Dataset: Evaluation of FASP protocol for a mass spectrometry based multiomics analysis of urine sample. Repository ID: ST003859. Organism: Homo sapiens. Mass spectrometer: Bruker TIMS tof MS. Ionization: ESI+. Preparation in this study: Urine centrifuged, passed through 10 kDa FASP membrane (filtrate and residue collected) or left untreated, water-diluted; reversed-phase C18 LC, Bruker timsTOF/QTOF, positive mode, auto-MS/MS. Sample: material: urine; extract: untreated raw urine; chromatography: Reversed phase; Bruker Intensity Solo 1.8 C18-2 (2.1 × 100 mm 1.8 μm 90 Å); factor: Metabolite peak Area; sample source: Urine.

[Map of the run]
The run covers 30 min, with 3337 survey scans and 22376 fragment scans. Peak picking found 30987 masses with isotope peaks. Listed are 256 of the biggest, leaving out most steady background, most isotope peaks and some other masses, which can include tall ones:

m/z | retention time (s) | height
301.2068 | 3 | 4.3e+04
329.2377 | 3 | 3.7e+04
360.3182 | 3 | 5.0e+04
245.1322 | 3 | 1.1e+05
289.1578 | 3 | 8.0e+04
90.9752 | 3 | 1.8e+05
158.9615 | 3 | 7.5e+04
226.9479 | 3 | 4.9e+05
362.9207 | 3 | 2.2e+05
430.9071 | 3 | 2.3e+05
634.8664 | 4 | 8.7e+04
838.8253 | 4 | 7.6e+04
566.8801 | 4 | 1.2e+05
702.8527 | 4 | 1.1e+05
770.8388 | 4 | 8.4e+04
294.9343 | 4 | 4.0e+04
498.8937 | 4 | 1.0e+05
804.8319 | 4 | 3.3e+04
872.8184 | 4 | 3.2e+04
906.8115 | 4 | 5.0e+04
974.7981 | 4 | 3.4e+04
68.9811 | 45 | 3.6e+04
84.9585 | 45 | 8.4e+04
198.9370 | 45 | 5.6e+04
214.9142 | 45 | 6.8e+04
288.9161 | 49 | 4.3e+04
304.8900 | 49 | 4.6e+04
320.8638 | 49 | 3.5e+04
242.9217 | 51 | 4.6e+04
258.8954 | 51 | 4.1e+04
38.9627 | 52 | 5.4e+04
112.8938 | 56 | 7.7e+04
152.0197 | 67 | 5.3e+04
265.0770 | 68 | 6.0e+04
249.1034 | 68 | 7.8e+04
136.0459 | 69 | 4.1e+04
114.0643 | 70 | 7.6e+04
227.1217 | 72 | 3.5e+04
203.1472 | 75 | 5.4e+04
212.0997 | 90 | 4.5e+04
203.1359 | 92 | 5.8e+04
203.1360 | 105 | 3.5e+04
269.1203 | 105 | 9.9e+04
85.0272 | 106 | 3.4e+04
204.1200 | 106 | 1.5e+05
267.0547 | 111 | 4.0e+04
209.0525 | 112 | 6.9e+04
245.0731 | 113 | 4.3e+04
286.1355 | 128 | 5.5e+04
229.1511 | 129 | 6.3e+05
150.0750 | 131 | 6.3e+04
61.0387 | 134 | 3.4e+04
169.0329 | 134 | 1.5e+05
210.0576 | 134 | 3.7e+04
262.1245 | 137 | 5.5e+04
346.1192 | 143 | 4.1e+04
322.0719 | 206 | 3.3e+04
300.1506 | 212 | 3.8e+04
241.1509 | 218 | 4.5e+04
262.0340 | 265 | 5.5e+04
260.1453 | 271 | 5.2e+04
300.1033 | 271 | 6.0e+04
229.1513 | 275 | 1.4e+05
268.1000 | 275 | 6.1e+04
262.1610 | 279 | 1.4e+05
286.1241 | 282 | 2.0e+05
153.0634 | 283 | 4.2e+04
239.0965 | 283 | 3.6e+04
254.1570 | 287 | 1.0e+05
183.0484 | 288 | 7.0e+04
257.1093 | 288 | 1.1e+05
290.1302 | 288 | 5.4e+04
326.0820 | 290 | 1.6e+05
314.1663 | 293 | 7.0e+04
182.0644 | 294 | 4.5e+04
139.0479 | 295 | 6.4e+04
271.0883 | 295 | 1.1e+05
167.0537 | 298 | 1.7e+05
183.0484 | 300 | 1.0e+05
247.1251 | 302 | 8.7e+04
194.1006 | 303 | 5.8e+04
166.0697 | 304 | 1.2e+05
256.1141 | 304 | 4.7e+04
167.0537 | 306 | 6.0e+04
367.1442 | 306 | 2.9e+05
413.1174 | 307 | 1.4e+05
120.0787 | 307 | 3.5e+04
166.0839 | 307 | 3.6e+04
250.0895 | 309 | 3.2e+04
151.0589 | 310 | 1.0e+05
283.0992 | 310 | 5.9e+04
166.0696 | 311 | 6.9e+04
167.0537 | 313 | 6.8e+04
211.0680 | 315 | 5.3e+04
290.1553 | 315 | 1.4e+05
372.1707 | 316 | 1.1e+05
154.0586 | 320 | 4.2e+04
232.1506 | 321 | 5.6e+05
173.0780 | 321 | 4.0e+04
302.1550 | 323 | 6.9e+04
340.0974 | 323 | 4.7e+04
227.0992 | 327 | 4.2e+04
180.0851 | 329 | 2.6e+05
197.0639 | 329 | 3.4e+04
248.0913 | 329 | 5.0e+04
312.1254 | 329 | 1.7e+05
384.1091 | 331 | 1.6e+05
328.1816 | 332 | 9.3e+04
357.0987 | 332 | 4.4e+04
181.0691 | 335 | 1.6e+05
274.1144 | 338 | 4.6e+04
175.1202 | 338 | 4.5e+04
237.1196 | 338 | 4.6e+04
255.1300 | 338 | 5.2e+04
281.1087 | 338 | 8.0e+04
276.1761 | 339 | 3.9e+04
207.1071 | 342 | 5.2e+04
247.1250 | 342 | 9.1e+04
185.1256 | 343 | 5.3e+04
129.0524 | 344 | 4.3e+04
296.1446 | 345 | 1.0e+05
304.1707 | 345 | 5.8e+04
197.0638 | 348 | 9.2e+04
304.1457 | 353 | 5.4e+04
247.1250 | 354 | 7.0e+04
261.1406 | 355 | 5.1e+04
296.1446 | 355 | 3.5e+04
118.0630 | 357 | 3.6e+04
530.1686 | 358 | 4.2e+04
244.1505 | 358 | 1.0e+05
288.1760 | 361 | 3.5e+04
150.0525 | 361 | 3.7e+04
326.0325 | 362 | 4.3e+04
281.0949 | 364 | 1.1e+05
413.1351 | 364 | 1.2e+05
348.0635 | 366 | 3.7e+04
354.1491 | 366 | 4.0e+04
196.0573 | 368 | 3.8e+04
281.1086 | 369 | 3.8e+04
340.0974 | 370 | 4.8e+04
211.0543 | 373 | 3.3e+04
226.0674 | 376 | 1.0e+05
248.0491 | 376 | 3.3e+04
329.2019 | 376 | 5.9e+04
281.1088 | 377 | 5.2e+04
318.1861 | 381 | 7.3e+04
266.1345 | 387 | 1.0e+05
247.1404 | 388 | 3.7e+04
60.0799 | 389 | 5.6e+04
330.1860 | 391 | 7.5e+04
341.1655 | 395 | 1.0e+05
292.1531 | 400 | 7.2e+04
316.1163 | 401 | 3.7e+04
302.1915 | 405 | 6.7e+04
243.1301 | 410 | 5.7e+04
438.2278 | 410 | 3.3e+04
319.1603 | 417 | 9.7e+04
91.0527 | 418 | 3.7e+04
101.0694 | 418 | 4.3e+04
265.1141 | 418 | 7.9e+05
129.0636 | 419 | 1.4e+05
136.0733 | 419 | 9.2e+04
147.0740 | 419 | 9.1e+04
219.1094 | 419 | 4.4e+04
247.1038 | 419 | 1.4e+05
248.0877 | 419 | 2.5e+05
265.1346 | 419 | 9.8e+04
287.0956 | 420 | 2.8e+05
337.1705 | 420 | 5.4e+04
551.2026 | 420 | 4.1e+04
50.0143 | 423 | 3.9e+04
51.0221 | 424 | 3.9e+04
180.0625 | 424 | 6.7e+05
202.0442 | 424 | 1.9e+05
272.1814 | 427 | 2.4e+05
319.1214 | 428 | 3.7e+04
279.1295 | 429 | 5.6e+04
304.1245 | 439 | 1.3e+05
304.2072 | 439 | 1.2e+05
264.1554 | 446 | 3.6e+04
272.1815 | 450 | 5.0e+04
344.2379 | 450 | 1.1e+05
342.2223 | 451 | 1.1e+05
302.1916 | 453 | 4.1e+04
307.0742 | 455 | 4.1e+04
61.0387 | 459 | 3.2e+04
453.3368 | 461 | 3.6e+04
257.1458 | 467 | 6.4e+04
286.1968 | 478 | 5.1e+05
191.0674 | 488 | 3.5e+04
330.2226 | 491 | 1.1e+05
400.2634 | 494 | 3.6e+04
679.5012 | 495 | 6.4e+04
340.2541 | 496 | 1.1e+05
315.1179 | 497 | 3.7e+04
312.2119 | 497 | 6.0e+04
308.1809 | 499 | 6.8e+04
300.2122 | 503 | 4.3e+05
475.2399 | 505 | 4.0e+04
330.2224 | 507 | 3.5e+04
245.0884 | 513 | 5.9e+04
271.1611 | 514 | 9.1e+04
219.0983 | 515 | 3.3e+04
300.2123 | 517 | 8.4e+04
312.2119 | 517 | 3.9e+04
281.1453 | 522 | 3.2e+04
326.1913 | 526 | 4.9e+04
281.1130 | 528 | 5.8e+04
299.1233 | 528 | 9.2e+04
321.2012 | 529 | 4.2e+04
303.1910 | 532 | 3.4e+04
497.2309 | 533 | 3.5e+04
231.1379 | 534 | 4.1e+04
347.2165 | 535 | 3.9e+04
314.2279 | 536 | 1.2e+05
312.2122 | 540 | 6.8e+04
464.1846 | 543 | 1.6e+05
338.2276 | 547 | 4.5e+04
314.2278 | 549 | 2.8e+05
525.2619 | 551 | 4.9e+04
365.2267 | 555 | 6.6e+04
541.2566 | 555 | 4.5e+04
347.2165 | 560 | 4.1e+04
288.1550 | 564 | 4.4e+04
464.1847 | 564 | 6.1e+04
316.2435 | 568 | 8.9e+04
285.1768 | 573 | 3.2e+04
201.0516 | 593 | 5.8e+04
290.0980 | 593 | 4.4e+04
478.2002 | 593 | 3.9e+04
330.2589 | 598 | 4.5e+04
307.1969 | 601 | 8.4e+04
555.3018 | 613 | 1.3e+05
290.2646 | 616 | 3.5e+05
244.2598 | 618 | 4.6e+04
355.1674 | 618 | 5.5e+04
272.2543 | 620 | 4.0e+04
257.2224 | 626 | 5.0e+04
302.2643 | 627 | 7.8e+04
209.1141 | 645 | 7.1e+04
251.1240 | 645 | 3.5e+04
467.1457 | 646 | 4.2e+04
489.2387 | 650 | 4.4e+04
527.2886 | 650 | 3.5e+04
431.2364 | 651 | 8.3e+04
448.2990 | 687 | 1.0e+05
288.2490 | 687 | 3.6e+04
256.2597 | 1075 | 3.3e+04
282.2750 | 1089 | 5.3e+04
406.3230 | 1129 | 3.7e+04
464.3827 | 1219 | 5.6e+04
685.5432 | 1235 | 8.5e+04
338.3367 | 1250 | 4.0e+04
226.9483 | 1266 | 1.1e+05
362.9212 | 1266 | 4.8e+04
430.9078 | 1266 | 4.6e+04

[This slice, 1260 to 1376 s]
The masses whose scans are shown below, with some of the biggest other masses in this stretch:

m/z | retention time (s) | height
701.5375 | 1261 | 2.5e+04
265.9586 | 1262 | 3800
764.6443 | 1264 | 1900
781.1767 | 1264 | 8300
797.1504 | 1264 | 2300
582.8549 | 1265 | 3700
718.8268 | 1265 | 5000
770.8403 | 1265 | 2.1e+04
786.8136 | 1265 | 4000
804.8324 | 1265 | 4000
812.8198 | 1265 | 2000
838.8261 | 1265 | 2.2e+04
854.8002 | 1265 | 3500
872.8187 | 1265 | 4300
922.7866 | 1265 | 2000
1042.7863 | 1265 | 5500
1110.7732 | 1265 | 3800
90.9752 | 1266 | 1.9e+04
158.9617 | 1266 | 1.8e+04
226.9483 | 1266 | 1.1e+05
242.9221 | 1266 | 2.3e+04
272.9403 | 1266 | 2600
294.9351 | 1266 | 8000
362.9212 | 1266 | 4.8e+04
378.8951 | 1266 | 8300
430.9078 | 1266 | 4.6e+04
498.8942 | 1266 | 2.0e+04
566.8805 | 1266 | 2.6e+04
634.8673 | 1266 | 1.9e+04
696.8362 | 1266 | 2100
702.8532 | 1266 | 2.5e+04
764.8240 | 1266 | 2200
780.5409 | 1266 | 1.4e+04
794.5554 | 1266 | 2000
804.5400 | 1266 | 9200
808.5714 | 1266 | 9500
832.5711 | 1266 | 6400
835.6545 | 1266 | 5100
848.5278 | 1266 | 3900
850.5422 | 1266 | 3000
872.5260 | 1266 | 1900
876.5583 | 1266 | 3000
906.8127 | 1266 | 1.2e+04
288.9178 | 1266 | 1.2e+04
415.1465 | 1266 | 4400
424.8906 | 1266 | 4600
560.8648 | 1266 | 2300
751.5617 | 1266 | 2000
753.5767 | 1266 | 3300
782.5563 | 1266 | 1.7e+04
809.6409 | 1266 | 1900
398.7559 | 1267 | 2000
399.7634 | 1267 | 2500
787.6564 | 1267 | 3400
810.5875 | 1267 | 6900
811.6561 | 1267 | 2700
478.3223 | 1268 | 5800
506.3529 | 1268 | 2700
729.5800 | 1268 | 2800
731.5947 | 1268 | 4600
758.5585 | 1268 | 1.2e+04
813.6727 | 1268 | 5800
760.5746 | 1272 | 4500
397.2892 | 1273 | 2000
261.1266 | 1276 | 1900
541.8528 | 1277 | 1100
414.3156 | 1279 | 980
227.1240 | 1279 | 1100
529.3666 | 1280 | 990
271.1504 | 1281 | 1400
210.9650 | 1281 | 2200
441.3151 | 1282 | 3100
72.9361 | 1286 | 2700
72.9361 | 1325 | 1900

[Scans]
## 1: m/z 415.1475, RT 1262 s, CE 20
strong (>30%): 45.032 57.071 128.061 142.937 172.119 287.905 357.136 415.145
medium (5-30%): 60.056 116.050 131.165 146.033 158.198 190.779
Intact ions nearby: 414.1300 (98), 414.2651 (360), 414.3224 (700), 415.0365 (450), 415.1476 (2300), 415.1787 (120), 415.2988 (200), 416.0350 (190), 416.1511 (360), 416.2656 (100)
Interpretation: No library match. No confident formula. Low-mass fragments fit 57.071 C4H9+, 45.032 C2H5O+.

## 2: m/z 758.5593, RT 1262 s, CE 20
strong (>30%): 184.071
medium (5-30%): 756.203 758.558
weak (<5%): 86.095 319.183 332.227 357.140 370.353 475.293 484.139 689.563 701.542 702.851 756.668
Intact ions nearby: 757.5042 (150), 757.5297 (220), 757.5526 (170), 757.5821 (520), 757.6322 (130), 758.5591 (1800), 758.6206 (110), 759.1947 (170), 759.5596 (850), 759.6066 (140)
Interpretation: Likely formula C42H80NO8P ([M+H]+, ion C42H81NO8P+).
Peak assignments:
- 758.558 precursor
- 184.071 C5H15NO4P+

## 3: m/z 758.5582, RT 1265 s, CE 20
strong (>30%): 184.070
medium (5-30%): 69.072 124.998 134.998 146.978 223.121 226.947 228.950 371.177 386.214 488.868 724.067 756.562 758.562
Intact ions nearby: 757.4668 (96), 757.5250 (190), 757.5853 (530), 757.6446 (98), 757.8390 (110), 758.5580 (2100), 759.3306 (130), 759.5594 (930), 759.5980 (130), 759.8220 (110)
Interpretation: Tentative composition C42H81NO8P+.
Peak assignments:
- 758.562 precursor
- 124.998 C2H6O4P+

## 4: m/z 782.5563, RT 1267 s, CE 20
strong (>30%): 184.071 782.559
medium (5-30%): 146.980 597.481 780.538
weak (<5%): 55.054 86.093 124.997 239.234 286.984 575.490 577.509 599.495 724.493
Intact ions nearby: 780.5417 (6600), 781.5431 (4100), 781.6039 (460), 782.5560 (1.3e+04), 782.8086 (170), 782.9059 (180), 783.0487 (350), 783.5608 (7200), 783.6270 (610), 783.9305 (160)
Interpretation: Tentative composition C44H81NO8P+. Likely class: Glycerophospholipids.
Peak assignments:
- 782.559 precursor
- 184.071 C5H15NO4P+

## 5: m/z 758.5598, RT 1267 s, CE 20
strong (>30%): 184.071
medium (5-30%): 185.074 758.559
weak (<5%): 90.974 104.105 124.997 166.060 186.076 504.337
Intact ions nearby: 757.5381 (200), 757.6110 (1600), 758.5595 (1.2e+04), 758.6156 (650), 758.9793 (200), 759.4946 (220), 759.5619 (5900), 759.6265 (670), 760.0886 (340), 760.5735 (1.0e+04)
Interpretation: Likely the lipid PC 34:2 (C42H80NO8P, [M+H]+). This scan alone may not settle the call.
Peak assignments:
- 758.559 precursor
- 184.071 C5H15NO4P+

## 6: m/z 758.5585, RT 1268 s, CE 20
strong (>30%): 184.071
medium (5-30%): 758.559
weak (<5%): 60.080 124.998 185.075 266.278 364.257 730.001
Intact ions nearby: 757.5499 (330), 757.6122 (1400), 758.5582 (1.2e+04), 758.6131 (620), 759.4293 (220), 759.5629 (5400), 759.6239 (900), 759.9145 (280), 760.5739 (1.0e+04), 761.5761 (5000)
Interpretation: Likely the lipid PC 34:2 (C42H80NO8P, [M+H]+). This scan alone may not settle the call.
Peak assignments:
- 758.559 precursor
- 184.071 C5H15NO4P+

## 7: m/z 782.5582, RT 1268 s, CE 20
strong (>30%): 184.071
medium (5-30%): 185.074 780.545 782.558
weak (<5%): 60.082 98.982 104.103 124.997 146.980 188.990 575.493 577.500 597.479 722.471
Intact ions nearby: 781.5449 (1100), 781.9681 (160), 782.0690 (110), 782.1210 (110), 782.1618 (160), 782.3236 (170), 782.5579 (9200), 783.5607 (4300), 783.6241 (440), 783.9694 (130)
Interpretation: Tentative composition C44H81NO8P+. Likely class: Glycerophospholipids.
Peak assignments:
- 782.558 precursor
- 184.071 C5H15NO4P+

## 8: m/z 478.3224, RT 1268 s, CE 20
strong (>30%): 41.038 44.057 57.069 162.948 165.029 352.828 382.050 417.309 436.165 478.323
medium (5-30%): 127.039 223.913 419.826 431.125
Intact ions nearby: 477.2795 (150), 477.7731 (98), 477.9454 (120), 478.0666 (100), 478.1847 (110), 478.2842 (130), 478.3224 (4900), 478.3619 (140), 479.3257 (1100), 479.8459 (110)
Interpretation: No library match. No confident formula. Low-mass fragments fit 57.069 C4H9+, 41.038 C3H5+.

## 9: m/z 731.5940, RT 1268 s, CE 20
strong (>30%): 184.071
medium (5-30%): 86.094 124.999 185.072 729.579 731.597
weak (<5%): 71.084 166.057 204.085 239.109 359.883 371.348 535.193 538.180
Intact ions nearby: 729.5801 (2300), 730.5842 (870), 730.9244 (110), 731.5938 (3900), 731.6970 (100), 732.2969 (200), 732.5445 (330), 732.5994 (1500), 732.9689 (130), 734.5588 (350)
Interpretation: The ion is C41H84N2O6P+. Likely class: Sphingolipids. This scan alone may not settle the call.
Peak assignments:
- 731.597 precursor
- 184.071 C5H15NO4P+
- 86.094 C5H12N+

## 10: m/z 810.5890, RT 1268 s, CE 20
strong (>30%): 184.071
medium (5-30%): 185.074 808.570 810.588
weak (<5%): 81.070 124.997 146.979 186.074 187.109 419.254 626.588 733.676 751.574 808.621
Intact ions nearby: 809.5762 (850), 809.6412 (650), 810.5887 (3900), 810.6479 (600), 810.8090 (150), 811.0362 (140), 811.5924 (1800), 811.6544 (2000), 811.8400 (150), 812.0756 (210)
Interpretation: Likely formula C46H84NO8P ([M+H]+, ion C46H85NO8P+). Likely class: Glycerophospholipids. This scan alone may not settle the call.
Peak assignments:
- 810.588 precursor
- 184.071 C5H15NO4P+

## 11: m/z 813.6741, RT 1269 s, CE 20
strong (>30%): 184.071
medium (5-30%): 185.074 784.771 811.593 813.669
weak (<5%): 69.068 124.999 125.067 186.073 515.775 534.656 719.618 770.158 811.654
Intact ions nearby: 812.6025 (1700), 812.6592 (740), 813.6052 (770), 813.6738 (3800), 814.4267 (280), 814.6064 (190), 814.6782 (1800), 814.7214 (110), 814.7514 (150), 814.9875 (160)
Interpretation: Likely the lipid SM 42:2;O2 (C47H93N2O6P, [M+H]+).
Peak assignments:
- 184.071 C5H15NO4P+

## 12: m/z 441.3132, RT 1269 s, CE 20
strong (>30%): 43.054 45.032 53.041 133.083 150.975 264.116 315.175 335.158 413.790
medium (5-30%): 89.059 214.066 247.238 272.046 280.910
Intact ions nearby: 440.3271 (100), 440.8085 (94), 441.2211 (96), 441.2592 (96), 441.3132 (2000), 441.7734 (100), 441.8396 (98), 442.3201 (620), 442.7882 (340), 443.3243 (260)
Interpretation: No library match. No confident formula. Low-mass fragments fit 89.059 C4H9O2+, 45.032 C2H5O+, 43.054 C3H7+. Often a marker: 89.059 (polyethylene glycol unit); isomers are possible.

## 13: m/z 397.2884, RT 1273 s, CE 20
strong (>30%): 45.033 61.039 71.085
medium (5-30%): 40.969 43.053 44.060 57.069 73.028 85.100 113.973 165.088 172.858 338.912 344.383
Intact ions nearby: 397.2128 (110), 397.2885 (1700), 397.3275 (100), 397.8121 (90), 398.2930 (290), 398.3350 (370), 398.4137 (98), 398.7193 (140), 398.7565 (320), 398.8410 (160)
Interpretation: Tentative composition C23H41O5+. This scan alone may not settle the call.
Ranked candidates for C23H40O5 [M+H]+:
- nonoxynol 4, CCCCCCCCCc1ccc(OCCOCCOCCOCCO)cc1, p=0.26
- other, p=0.74
Peak assignments:
- 85.100 C6H13+
- 73.028 C3H5O2+
- 71.085 C5H11+
- 57.069 C4H9+
- 45.033 C2H5O+
- 43.053 C3H7+

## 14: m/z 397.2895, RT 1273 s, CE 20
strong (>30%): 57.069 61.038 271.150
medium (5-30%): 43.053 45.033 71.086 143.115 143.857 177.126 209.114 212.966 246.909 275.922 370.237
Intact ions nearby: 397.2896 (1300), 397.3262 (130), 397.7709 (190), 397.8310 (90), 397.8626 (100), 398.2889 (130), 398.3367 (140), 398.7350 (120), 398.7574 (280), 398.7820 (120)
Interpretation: Tentative composition C23H41O5+. This scan alone may not settle the call. Some main peaks are unassigned, so the spectrum may be mixed.

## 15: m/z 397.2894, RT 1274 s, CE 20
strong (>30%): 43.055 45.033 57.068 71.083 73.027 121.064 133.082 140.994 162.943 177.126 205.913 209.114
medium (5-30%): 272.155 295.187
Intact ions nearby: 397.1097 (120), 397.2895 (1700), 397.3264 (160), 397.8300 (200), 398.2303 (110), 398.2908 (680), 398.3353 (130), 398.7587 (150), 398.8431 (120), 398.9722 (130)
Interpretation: Tentative composition C23H41O5+. This scan alone may not settle the call. Some main peaks are unassigned, so the spectrum may be mixed.

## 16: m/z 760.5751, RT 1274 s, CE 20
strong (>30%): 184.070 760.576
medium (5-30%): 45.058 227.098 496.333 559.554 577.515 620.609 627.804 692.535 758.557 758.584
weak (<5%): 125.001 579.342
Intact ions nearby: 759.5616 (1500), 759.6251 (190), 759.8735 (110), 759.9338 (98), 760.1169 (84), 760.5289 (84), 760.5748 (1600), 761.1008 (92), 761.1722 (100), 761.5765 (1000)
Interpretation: Likely the lipid PC 34:1 (C42H82NO8P, [M+H]+).
Peak assignments:
- 760.576 precursor
- 577.515 C37H69O4+
- 496.333 C24H51NO7P+
- 184.070 C5H15NO4P+
- 125.001 C2H6O4P+

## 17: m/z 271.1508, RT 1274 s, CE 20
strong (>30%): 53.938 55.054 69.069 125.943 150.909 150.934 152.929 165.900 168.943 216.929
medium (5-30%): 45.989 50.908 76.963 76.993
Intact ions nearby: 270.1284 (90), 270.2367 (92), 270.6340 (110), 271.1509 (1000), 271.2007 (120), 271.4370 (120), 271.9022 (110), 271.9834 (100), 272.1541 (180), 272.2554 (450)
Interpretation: Tentative composition C14H23O5+. May be an in-source fragment. Some main peaks are unassigned, so the spectrum may be mixed.

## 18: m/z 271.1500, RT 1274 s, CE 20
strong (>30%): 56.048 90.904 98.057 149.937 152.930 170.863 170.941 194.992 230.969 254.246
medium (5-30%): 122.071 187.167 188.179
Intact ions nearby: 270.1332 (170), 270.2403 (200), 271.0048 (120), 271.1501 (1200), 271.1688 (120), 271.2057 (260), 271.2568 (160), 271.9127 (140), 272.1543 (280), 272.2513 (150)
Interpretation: Tentative composition C14H23O5+. May be an in-source fragment. Some main peaks are unassigned, so the spectrum may be mixed. The spectrum may be mixed.

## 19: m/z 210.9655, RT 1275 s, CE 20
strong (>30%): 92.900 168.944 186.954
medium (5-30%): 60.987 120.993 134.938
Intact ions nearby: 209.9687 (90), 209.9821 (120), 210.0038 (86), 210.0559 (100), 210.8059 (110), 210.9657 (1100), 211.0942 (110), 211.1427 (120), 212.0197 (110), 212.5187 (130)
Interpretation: Likely inorganic or metal-containing ion.

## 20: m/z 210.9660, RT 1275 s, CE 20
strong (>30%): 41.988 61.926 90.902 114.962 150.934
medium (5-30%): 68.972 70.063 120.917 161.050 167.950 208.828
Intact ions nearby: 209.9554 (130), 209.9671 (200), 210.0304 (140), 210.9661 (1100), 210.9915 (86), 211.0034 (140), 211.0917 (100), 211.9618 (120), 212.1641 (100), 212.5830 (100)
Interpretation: Likely inorganic or metal-containing ion.

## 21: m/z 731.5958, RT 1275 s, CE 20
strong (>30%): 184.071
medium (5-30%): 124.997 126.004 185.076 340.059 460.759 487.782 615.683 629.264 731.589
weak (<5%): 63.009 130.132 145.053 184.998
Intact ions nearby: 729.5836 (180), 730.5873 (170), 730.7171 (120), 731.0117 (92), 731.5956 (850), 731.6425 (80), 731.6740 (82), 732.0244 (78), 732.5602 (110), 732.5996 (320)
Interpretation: Tentative composition C41H84N2O6P+. Likely class: Sphingolipids.
Peak assignments:
- 184.071 C5H15NO4P+
- 124.997 C4HN2O3+

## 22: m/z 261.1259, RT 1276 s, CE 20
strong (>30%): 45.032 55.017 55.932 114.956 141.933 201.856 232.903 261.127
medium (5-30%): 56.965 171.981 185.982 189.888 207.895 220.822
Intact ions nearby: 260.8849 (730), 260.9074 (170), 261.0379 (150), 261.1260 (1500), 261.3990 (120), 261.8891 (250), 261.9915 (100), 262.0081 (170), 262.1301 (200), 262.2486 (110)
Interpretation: Tentative composition C10H22NaO6+. This ion alone may not settle the call. Some main peaks are unassigned, so the spectrum may be mixed. The spectrum may be mixed.

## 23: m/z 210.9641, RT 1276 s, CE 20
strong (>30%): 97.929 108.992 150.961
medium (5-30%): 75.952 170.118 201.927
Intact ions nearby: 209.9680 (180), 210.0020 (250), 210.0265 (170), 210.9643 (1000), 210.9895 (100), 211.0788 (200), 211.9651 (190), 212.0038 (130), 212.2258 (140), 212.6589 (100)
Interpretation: Likely inorganic or metal-containing ion.

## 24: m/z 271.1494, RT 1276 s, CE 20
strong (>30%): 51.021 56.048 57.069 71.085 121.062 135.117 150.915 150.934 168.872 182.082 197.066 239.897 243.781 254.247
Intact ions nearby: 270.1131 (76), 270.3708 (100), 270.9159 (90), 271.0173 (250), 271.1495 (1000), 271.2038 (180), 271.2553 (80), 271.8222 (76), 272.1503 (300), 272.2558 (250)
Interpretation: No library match. No confident formula. Low-mass fragments fit 71.085 C5H11+, 57.069 C4H9+, 56.048 C3H6N+.

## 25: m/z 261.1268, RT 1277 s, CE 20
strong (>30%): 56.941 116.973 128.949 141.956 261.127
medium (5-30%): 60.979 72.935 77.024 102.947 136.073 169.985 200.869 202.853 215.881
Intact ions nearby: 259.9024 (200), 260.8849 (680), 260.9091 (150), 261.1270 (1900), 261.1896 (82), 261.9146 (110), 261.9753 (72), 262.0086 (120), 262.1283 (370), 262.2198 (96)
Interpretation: Tentative composition C10H22NaO6+. This ion alone may not settle the call. Some main peaks are unassigned, so the spectrum may be mixed.

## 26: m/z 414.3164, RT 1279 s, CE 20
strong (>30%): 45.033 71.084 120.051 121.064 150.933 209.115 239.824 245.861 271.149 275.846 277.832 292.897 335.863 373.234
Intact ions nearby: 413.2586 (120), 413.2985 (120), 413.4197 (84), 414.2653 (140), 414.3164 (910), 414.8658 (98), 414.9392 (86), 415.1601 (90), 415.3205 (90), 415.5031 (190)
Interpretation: Tentative composition C23H44NO5+. This ion alone may not settle the call. Some main peaks are unassigned, so the spectrum may be mixed.

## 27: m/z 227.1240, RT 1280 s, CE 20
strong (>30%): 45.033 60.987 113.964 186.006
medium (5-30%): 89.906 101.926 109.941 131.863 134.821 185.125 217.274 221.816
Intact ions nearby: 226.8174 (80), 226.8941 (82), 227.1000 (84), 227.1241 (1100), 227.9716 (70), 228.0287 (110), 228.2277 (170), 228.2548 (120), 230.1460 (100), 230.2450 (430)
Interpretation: Tentative composition C12H19O4+. This scan alone may not settle the call. Some main peaks are unassigned, so the spectrum may be mixed.

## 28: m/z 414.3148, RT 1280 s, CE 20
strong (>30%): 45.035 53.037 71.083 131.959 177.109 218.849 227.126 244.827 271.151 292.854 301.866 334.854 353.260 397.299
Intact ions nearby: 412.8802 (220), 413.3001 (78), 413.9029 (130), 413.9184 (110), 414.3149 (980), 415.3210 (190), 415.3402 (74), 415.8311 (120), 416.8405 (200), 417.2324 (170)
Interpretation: Tentative composition C23H44NO5+. This ion alone may not settle the call. Some main peaks are unassigned, so the spectrum may be mixed.

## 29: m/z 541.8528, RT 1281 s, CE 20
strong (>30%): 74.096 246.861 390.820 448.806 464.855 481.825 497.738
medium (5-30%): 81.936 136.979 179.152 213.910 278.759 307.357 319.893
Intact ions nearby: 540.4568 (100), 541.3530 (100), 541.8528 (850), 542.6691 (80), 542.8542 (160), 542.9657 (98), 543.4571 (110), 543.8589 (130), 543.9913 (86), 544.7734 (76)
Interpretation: Likely inorganic or metal-containing ion.

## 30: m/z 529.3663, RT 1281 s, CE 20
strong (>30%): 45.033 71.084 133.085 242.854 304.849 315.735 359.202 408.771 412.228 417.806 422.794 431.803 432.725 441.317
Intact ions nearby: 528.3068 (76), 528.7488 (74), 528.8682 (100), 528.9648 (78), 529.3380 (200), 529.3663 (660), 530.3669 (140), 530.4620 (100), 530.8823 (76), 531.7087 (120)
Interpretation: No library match. No confident formula. Low-mass fragments fit 71.084 C5H11+, 45.033 C2H5O+.

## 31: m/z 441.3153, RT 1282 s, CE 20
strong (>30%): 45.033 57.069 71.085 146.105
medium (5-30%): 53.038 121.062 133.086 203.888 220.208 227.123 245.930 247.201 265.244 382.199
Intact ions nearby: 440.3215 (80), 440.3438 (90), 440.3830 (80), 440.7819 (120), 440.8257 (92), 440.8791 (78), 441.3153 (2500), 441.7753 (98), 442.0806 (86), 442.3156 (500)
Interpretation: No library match. No confident formula. Low-mass fragments fit 71.085 C5H11+, 57.069 C4H9+, 45.033 C2H5O+.

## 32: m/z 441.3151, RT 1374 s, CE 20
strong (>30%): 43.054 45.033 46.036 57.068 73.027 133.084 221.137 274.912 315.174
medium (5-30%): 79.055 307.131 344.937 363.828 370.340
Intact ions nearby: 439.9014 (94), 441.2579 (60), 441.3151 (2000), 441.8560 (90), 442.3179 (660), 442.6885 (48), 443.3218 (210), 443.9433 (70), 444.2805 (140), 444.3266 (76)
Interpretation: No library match. No confident formula. Low-mass fragments fit 79.055 C6H7+, 73.027 C3H5O2+, 57.068 C4H9+, 45.033 C2H5O+, 43.054 C3H7+.

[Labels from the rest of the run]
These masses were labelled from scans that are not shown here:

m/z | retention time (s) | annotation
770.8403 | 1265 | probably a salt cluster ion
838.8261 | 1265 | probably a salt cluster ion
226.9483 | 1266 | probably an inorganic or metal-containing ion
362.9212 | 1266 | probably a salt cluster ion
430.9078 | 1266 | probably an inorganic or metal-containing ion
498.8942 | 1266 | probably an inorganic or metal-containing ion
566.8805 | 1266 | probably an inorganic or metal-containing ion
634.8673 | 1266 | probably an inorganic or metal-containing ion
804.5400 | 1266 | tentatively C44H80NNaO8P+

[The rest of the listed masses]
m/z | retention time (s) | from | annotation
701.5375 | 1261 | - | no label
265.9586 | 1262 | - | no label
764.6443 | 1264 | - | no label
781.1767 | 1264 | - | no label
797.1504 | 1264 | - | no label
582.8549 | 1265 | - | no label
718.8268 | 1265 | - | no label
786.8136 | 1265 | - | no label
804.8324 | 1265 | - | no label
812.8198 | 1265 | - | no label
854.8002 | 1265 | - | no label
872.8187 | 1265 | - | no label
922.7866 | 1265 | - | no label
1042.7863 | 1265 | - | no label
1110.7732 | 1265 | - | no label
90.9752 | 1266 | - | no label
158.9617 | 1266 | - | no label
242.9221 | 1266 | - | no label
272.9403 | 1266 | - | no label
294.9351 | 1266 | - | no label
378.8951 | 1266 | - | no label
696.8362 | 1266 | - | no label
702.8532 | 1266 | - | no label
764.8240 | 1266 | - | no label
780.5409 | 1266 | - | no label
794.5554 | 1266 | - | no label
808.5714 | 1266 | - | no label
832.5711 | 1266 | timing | probably [M+Na]+ of the molecule that gives 810.5875 (C46H84NO8P)
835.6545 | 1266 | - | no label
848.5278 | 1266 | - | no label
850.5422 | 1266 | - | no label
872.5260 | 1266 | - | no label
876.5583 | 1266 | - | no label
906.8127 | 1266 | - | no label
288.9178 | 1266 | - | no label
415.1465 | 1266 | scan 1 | no label
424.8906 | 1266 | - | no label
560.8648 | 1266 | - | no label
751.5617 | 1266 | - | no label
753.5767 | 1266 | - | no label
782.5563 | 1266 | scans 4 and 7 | tentatively C44H81NO8P+
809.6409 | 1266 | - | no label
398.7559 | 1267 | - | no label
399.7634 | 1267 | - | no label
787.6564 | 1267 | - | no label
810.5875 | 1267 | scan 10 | probably C46H84NO8P [M+H]+
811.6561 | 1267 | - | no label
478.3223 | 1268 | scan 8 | no label
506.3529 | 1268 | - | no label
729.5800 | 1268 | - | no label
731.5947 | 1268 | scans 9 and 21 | probably C41H84N2O6P+
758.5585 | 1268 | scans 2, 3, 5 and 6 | likely PC 34:2, C42H80NO8P [M+H]+
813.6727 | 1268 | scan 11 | likely SM 42:2;O2, C47H93N2O6P [M+H]+
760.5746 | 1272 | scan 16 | likely PC 34:1, C42H82NO8P [M+H]+
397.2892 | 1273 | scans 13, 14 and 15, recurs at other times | tentatively C23H41O5+ (perhaps background, or a peak's tail)
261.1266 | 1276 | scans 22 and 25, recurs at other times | tentatively C10H22NaO6+ (the spectrum may be mixed) (perhaps background, or a peak's tail)
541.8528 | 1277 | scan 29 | probably an inorganic or metal-containing ion
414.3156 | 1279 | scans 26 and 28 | tentatively C23H44NO5+ (the spectrum may be mixed)
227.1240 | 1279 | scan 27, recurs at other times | tentatively C12H19O4+ (the spectrum may be mixed) (perhaps background, or a peak's tail)
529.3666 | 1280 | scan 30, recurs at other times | no label (perhaps background, or a peak's tail)
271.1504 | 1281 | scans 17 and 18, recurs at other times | tentatively C14H23O5+ (the spectrum may be mixed) (perhaps background, or a peak's tail)
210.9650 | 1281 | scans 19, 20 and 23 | probably an inorganic or metal-containing ion
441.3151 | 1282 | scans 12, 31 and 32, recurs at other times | no label (perhaps background, or a peak's tail)
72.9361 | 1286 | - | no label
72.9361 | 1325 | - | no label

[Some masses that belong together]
- At 1267 s, 2 masses probably come from one molecule, C46H84NO8P: 810.5875 [M+H]+ and 832.5711 [M+Na]+.